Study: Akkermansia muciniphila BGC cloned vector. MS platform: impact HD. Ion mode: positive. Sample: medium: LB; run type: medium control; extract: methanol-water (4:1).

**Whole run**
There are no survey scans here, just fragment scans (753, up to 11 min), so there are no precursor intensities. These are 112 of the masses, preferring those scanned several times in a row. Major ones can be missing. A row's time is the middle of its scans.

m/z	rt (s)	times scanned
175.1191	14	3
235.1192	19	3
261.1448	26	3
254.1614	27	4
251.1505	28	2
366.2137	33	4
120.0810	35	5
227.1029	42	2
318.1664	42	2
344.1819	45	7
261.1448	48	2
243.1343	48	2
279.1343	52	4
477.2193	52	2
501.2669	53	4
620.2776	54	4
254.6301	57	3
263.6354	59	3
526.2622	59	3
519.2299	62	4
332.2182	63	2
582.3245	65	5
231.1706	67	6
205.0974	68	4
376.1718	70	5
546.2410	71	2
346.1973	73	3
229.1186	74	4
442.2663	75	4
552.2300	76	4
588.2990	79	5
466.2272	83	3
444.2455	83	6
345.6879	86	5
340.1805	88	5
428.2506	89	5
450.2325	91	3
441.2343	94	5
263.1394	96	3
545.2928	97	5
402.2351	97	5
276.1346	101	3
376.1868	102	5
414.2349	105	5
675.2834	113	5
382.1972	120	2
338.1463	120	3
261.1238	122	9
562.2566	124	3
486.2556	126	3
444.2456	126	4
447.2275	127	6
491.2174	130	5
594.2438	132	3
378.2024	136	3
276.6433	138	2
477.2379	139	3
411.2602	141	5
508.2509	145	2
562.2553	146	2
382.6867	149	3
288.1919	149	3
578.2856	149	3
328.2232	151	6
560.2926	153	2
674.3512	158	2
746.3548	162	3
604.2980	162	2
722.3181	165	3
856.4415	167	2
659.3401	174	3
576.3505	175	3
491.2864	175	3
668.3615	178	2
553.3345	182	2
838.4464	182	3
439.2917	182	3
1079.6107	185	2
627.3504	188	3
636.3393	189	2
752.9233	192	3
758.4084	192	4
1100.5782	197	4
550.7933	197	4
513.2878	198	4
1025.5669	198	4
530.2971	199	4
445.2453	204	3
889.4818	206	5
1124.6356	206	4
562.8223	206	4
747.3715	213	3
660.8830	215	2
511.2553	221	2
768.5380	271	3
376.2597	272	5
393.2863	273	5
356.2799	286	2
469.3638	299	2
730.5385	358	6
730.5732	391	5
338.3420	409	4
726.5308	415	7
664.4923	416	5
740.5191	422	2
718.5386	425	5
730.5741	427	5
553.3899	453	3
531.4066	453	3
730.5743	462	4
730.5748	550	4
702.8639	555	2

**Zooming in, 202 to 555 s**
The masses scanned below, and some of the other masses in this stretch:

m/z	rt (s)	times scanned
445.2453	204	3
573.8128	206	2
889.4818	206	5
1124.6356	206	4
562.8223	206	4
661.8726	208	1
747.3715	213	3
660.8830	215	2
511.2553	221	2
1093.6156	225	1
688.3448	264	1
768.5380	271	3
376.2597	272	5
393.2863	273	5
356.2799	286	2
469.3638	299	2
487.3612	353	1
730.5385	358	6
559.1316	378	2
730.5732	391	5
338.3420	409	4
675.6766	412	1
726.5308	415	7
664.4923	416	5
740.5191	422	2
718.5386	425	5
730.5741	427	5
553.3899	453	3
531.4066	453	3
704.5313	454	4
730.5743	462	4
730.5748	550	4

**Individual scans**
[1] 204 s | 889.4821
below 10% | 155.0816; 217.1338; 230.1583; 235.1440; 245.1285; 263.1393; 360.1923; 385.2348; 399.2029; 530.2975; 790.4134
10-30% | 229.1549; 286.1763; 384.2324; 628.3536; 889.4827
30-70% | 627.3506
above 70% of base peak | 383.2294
Tentatively CCC(C)C(NC(=O)C1CCCN1C(=O)CNC(=O)C1CCCN1C(=O)C(Cc1ccccc1)NC(=O)C1CCCN1C(=O)C(Cc1ccc(O)cc1)NC(=O)C(N)C(C)C)C(=O)O or a related isomer (C46H64N8O10, [M+H]+). (p = 0.51). Class: Carboxylic acids and derivatives.
Peaks: 217.1338: C13H17N2O+; 229.1549: C11H21N2O3+; 235.1440: C13H19N2O2+; 245.1285: C14H17N2O2+; 263.1393: C14H19N2O3+; 286.1763: C13H24N3O4+; 360.1923: C19H26N3O4+; 889.4827: C46H65N8O10+ (precursor)
Possible structures for C46H64N8O10 [M+H]+ (probability): CCC(C)C(NC(=O)C1CCCN1C(=O)CNC(=O)C1CCCN1C(=O)C(Cc1ccccc1)NC(=O)C1CCCN1C(=O)C(Cc1ccc(O)cc1)NC(=O)C(N)C(C)C)C(=O)O (0.38); not listed (0.62)

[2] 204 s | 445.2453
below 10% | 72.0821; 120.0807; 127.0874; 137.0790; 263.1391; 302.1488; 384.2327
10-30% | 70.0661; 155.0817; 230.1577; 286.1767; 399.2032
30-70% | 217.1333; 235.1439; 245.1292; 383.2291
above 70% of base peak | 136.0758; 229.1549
Neutral losses: C2H6O to 399.2032. Fragments with one fitting formula: 155.0817 C7H11N2O2+, 136.0758 C8H10NO+, 127.0874 C6H11N2O+, 120.0807 C8H10N+. No formula scored well. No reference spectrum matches.

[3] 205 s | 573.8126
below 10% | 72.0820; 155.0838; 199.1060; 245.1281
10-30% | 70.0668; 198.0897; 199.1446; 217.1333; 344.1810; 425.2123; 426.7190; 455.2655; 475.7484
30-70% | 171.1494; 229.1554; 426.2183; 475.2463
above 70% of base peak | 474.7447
Fragments with one fitting formula: 171.1494 C9H19N2O+. No formula scored well. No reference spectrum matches.

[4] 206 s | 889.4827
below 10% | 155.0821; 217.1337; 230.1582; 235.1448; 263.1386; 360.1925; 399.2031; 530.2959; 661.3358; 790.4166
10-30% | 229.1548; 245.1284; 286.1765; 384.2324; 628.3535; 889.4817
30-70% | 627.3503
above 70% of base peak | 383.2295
Tentatively CCC(C)C(NC(=O)C1CCCN1C(=O)CNC(=O)C1CCCN1C(=O)C(Cc1ccccc1)NC(=O)C1CCCN1C(=O)C(Cc1ccc(O)cc1)NC(=O)C(N)C(C)C)C(=O)O or a related isomer (C46H64N8O10, [M+H]+). (p = 0.51).
Peaks: 217.1337: C13H17N2O+; 229.1548: C11H21N2O3+; 245.1284: C14H17N2O2+; 286.1765: C13H24N3O4+; 360.1925: C19H26N3O4+; 530.2959: C22H40N7O8+; 889.4817: C46H65N8O10+ (precursor)
Possible structures for C46H64N8O10 [M+H]+ (probability): CCC(C)C(NC(=O)C1CCCN1C(=O)CNC(=O)C1CCCN1C(=O)C(Cc1ccccc1)NC(=O)C1CCCN1C(=O)C(Cc1ccc(O)cc1)NC(=O)C(N)C(C)C)C(=O)O (0.38); not listed (0.62)

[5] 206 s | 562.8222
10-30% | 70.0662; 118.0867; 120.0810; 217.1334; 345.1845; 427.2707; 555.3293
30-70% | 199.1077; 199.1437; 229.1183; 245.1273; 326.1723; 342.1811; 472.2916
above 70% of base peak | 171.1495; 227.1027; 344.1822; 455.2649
Fragments with one fitting formula: 171.1495 C9H19N2O+, 120.0810 C8H10N+, 118.0867 C5H12NO2+. No formula scored well. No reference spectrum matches.

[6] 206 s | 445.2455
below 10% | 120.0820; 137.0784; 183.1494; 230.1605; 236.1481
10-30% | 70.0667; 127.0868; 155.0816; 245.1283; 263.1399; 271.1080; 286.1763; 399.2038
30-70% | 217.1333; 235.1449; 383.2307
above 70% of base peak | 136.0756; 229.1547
Neutral losses: C2H6O to 399.2038. Fragments with one fitting formula: 155.0816 C7H11N2O2+, 127.0868 C6H11N2O+. No formula scored well. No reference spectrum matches.

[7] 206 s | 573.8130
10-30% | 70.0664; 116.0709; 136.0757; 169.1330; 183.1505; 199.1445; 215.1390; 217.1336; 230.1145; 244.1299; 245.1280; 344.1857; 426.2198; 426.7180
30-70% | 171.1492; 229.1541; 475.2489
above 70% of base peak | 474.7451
Fragments with one fitting formula: 136.0757 C8H10NO+, 116.0709 C5H10NO2+. No formula scored well. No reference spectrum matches.

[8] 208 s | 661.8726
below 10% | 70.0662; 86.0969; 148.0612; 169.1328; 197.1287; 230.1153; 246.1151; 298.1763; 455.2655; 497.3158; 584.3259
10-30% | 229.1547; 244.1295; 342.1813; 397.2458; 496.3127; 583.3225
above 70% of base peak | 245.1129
Fragments with one fitting formula: 148.0612 C5H10NO4+, 86.0969 C5H12N+. No formula scored well. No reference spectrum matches.

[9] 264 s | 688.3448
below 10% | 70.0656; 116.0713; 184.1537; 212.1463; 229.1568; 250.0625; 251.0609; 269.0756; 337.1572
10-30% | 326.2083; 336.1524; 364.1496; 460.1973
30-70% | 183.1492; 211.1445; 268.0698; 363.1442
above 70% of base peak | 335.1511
Fragments with one fitting formula: 116.0713 C5H10NO2+. Candidate ion formulas, none certain: C35H50N3O11+, score 0.13. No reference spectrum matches.

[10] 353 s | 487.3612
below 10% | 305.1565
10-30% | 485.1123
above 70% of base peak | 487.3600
The ion is C25H52NaO7+. This ion alone may not settle the call.

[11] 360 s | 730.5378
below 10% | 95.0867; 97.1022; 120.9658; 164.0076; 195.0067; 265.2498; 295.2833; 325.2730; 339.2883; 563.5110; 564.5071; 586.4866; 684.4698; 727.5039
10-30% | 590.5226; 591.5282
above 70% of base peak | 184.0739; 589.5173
The ion is C40H77NO8P+. This scan alone may not settle the call. (p = 0.97).
Peaks: 184.0739: C5H15NO4P+; 586.4866: C37H64NO4+

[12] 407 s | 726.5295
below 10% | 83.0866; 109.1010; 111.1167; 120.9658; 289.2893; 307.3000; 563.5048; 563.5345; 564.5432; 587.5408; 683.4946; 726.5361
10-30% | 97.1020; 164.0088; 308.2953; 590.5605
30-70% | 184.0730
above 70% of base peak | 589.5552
Fragments with one fitting formula: 111.1167 C8H15+, 97.1020 C7H13+. No formula scored well. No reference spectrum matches.

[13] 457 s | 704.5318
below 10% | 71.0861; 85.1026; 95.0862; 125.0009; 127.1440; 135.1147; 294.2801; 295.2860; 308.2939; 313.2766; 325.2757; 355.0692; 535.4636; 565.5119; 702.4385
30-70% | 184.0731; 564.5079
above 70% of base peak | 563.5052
Fragments with one fitting formula: 95.0862 C7H11+, 71.0861 C5H11+. No formula scored well. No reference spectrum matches.

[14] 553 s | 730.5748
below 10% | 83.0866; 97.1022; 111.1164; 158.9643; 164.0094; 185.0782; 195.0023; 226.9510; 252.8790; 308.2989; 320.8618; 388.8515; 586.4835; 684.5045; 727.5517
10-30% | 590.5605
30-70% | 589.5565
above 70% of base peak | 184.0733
Ion formula probably C41H81NO7P+. The call may need more than this one scan. (p = 0.54).
Peaks: 83.0866: C6H11+; 97.1022: C7H13+; 111.1164: C8H15+; 184.0733: C5H15NO4P+; 589.5565: C39H73O3+

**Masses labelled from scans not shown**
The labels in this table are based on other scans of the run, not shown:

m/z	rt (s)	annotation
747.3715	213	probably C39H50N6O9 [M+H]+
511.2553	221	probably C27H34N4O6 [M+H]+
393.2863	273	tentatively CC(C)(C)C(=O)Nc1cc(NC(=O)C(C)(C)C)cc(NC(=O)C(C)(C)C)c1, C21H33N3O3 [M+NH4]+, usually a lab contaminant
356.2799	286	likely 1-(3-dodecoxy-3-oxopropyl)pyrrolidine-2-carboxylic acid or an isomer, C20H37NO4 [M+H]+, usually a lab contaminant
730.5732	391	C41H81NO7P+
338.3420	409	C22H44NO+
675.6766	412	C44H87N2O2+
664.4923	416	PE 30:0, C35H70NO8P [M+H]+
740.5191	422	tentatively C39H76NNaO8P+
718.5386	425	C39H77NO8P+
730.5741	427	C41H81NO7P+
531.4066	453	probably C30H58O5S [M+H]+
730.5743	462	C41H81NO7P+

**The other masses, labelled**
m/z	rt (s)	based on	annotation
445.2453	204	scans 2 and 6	unlabelled
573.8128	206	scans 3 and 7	unlabelled
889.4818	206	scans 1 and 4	tentatively CCC(C)C(NC(=O)C1CCCN1C(=O)CNC(=O)C1CCCN1C(=O)C(Cc1ccccc1)NC(=O)C1CCCN1C(=O)C(Cc1ccc(O)cc1)NC(=O)C(N)C(C)C)C(=O)O or an isomer, C46H64N8O10 [M+H]+
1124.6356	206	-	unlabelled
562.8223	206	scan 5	unlabelled
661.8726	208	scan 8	unlabelled
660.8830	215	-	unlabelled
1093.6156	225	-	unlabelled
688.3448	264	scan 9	unlabelled
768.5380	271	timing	probably [2M+NH4]+ of the molecule that gives 393.2863 (C21H33N3O3), usually a lab contaminant
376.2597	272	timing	probably [M+H]+ of the molecule that gives 393.2863 (C21H33N3O3), usually a lab contaminant
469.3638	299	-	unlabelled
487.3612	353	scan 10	probably C25H52NaO7+
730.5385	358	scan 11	probably C40H77NO8P+
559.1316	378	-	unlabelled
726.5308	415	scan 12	unlabelled
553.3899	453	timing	probably [M+Na]+ of the molecule that gives 531.4066 (C30H58O5S)
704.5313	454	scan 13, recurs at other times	unlabelled (perhaps background, or a peak's tail)
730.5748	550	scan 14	tentatively C41H81NO7P+

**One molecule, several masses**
- At 273 s, 3 masses probably come from one molecule, tentatively CC(C)(C)C(=O)Nc1cc(NC(=O)C(C)(C)C)cc(NC(=O)C(C)(C)C)c1 (C21H33N3O3), usually a lab contaminant: 393.2863 [M+NH4]+, 376.2597 [M+H]+ and 768.5380 [2M+NH4]+.
- At 453 s, 2 masses probably come from one molecule, C30H58O5S: 531.4066 [M+H]+ and 553.3899 [M+Na]+.